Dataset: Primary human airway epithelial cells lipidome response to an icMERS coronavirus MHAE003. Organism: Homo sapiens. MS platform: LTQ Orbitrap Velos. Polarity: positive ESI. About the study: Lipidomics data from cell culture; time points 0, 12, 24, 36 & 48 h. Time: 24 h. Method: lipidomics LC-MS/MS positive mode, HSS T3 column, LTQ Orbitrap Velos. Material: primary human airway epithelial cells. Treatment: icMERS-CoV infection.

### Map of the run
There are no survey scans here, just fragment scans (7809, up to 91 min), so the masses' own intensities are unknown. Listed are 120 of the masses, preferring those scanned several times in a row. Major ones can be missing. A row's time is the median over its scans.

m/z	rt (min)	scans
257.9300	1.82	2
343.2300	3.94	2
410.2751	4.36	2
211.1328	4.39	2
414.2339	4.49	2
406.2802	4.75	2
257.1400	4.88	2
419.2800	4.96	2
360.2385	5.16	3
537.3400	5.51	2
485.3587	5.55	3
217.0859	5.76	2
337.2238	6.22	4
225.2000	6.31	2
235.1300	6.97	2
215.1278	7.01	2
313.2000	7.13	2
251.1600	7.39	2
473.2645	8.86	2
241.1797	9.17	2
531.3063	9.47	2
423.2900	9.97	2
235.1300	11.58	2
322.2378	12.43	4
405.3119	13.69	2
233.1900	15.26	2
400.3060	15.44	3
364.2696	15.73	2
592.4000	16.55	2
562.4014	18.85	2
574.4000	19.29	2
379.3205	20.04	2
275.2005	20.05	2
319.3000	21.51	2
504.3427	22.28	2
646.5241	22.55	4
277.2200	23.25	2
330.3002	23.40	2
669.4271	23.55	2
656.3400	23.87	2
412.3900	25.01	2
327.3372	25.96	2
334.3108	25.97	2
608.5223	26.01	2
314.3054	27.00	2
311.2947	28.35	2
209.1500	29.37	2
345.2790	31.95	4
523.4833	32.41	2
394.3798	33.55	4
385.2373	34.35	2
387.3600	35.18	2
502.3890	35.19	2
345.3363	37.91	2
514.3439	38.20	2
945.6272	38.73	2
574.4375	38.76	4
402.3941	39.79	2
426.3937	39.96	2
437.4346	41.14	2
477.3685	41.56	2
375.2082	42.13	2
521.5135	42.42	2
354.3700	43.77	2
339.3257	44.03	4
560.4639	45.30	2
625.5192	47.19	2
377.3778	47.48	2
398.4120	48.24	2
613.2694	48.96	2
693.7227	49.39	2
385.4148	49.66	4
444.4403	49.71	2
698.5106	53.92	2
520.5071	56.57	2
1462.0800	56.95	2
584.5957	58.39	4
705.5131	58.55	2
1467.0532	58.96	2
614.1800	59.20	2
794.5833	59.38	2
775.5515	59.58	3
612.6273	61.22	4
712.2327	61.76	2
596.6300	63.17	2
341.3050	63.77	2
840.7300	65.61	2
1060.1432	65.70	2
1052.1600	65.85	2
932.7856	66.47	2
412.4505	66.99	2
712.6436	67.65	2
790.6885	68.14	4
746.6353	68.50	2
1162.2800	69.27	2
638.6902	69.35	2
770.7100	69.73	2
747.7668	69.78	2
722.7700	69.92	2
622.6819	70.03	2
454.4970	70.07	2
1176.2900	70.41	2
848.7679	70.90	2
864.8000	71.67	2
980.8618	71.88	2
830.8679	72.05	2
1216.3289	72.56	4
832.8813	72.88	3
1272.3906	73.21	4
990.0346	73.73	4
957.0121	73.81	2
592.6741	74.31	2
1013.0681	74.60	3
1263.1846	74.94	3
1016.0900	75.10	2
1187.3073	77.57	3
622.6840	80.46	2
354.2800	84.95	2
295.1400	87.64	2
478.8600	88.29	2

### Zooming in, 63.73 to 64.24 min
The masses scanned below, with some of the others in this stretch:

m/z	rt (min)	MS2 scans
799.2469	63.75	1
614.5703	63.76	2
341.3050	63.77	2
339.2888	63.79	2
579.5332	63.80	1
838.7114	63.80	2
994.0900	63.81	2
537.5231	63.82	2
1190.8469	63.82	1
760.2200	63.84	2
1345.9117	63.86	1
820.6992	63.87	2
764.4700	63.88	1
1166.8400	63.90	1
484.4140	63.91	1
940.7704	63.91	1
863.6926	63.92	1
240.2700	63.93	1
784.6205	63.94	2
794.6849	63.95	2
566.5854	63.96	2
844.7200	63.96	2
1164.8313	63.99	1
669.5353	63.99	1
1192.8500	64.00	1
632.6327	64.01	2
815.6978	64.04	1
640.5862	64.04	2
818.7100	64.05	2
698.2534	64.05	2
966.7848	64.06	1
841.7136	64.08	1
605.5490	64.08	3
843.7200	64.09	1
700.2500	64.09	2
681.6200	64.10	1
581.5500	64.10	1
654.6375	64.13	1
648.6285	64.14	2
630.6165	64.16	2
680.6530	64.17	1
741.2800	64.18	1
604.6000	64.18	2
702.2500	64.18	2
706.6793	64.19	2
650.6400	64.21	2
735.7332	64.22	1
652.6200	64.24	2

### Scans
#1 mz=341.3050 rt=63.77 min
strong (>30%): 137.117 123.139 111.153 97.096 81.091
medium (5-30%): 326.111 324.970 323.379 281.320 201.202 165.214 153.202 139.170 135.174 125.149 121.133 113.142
Ion formula probably C21H41O3+. A better scan would help confirm this. Much of the strong signal is not assigned to this ion.

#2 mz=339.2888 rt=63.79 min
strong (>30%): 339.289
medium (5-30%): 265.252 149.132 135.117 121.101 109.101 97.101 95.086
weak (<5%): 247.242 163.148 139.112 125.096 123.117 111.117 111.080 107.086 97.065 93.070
C21H39O3+; most likely C21H40O4 as [M+H-H2O]+. No structure assigned. (p = 0.84).
Peaks:
  m/z 339.289 precursor
  m/z 265.252 C18H33O+ (C3H6O2 lost)
  m/z 247.242 C18H31+ (C3H8O3 lost)
  m/z 163.148 C12H19+ (C9H20O3 lost)
  m/z 149.132 C11H17+ (C10H22O3 lost)
  m/z 139.112 C9H15O+
  m/z 135.117 C10H15+
  m/z 125.096 C8H13O+
  m/z 123.117 C9H15+
  m/z 121.101 C9H13+
  m/z 111.117 C8H15+
  m/z 111.080 C7H11O+
  m/z 109.101 C8H13+
  m/z 107.086 C8H11+
  m/z 97.101 C7H13+
  m/z 97.065 C6H9O+
  m/z 95.086 C7H11+
  m/z 93.070 C7H9+

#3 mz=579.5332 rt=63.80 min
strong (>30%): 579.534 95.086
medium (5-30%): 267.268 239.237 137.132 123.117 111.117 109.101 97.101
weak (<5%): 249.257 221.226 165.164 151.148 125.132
Ion formula probably C37H71O4+.
Peaks:
  m/z 579.534 precursor
  m/z 267.268 C18H35O+
  m/z 249.257 C18H33+
  m/z 239.237 C16H31O+
  m/z 221.226 C16H29+
  m/z 165.164 C12H21+
  m/z 151.148 C11H19+
  m/z 137.132 C10H17+
  m/z 125.132 C9H17+
  m/z 123.117 C9H15+
  m/z 111.117 C8H15+
  m/z 109.101 C8H13+
  m/z 97.101 C7H13+
  m/z 95.086 C7H11+

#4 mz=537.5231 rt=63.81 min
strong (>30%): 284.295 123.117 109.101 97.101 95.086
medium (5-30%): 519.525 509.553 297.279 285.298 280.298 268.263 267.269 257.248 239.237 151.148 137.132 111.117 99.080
Low-mass fragments fit 151.148 C11H19+, 137.132 C10H17+, 123.117 C9H15+, 111.117 C8H15+, 109.101 C8H13+, 97.101 C7H13+, 95.086 C7H11+. Formula: undetermined. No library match.

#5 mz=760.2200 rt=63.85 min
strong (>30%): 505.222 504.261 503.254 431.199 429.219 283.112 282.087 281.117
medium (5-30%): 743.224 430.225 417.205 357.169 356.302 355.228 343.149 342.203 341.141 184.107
Reads as siloxane background ion. A better scan would help confirm this. (p = 0.93)

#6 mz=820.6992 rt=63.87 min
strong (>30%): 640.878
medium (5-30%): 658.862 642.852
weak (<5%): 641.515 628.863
Ion formula C50H94NO7+; adduct and structure open. A better scan would help confirm this. Much of the strong signal is not assigned to this ion.

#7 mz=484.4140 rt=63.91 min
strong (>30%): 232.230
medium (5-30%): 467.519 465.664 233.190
Ion formula probably C32H54NO2+. A better scan would help confirm this.

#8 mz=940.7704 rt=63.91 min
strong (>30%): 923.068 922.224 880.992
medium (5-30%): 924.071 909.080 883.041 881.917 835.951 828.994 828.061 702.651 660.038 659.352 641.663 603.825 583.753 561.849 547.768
Ion formula probably C55H107NO8P+. A better scan would help confirm this. Much of the strong signal is not assigned to this ion.

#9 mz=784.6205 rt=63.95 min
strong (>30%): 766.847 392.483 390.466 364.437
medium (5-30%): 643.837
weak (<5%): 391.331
Ion formula C45H87NO7P+; adduct and structure open. A better scan would help confirm this. Much of the strong signal is not assigned to this ion.

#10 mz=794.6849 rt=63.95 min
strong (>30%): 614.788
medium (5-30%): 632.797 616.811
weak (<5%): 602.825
Ion formula C48H92NO7+; adduct and structure open. A better scan would help confirm this. Much of the strong signal is not assigned to this ion.

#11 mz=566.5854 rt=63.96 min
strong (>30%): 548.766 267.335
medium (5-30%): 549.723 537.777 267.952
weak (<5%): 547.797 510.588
Ion formula C37H76NO2+; adduct and structure open. A better scan would help confirm this. Much of the strong signal is not assigned to this ion.

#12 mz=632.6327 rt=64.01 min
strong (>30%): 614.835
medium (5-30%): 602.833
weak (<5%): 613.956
Ion formula C42H82NO2+; adduct and structure open. A better scan would help confirm this. Much of the strong signal is not assigned to this ion.

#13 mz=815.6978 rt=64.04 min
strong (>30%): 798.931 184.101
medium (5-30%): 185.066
Tentatively the lipid SM 42:1;O2 (C47H95N2O6P, [M+H]+). (p = 0.67)

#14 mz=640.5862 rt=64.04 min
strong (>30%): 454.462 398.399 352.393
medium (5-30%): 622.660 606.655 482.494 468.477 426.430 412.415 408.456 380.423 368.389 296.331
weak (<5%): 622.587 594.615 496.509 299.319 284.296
Ion formula C39H78NO5+; adduct and structure open. (p = 0.99). Likely class: Glycerolipids.
Peaks:
  m/z 482.494 C31H64NO2+ (C8H14O3 lost)
  m/z 468.477 C30H62NO2+ (C9H16O3 lost)
  m/z 454.462 C29H60NO2+ (C10H18O3 lost)
  m/z 426.430 C27H56NO2+
  m/z 412.415 C26H54NO2+
  m/z 408.456 C28H58N+
  m/z 398.399 C25H52NO2+
  m/z 380.423 C26H54N+
  m/z 368.389 C24H50NO+
  m/z 352.393 C24H50N+
  m/z 296.331 C20H42N+
  m/z 284.296 C18H38NO+

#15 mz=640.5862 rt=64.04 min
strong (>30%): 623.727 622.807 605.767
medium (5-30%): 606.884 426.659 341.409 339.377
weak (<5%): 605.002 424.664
Ion formula probably C39H78NO5+. Much of the strong signal is not assigned to this ion.

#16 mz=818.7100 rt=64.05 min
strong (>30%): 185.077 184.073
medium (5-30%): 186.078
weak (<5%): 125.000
Ion formula probably C46H97N3O6P+. A better scan would help confirm this. (p = 0.61).
Peaks:
  m/z 184.073 C5H15NO4P+

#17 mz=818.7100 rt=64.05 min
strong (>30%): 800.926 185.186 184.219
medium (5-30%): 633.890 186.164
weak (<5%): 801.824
Ion formula probably C46H97N3O6P+. A better scan would help confirm this.

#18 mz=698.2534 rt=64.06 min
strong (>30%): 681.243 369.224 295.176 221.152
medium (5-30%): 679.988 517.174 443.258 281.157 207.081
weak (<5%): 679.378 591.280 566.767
Reads as siloxane background ion. A better scan would help confirm this. (p = 0.93)

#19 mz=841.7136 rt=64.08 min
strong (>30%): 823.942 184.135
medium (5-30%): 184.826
Ion formula probably C49H98N2O6P+. A better scan would help confirm this. Much of the strong signal is not assigned to this ion.

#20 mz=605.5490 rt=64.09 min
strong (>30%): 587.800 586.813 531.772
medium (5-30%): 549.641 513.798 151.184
Ion formula C39H73O4+; adduct and structure open. A better scan would help confirm this.

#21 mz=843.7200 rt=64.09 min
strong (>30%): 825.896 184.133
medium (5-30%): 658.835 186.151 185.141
Tentatively the lipid SM 44:2;O2 (C49H97N2O6P, [M+H]+). The selected precursor is its M+2 isotope peak. (p = 0.63)

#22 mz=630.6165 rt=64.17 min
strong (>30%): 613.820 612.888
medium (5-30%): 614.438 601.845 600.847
Ion formula C42H80NO2+; adduct and structure open. A better scan would help confirm this. Much of the strong signal is not assigned to this ion.

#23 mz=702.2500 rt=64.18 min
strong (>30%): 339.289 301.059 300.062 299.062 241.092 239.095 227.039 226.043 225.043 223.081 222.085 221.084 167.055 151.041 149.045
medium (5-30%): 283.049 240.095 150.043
Formula: undetermined. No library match.

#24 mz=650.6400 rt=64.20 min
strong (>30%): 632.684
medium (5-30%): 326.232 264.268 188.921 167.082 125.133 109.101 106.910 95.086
Ion formula C42H84NO3+; adduct and structure open. A better scan would help confirm this.

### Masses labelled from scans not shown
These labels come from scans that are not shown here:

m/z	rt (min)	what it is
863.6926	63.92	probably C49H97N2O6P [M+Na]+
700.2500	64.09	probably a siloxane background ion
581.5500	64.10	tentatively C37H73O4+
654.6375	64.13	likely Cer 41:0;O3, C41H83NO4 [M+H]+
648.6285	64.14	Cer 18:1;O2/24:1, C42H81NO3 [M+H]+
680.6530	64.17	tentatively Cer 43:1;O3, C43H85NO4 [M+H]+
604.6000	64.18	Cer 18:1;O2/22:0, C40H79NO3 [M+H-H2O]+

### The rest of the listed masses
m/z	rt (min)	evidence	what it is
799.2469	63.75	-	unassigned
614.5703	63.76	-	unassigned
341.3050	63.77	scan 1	tentatively C21H41O3+ (the spectrum may be mixed)
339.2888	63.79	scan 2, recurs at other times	probably C21H40O4 [M+H-H2O]+ (perhaps background, or a peak's tail)
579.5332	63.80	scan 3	tentatively C37H71O4+
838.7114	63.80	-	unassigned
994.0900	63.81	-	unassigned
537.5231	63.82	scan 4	unassigned
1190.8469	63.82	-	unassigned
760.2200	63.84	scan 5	probably a siloxane background ion
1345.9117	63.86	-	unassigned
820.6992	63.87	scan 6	probably C50H94NO7+ (the spectrum may be mixed)
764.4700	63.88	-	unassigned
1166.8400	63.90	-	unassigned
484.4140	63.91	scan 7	tentatively C32H54NO2+
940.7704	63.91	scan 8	tentatively C55H107NO8P+ (the spectrum may be mixed)
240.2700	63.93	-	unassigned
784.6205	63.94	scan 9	probably C45H87NO7P+ (the spectrum may be mixed)
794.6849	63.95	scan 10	probably C48H92NO7+ (the spectrum may be mixed)
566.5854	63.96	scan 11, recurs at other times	probably C37H76NO2+ (the spectrum may be mixed) (perhaps background, or a peak's tail)
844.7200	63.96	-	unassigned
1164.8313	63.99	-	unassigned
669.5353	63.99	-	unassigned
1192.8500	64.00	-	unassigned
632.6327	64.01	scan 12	probably C42H82NO2+ (the spectrum may be mixed)
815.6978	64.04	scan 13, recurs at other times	tentatively SM 42:1;O2, C47H95N2O6P [M+H]+ (perhaps background, or a peak's tail)
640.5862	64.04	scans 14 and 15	C39H78NO5+
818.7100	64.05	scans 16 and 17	tentatively C46H97N3O6P+
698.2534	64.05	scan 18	probably a siloxane background ion
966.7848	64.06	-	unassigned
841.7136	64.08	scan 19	tentatively C49H98N2O6P+ (the spectrum may be mixed)
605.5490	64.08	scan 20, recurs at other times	probably C39H73O4+ (perhaps background, or a peak's tail)
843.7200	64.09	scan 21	perhaps an isotope peak of C49H98N2O6P+
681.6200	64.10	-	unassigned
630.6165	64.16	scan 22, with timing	probably [M+H-H2O]+ of the molecule that gives 648.6285 (Cer 18:1;O2/24:1)
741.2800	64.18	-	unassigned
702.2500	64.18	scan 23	unassigned
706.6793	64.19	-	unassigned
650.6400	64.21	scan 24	probably C42H84NO3+
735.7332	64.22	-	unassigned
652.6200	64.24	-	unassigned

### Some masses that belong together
- At 64.14 min, 2 masses probably come from one molecule, Cer 18:1;O2/24:1 (C42H81NO3): 648.6285 [M+H]+ and 630.6165 [M+H-H2O]+.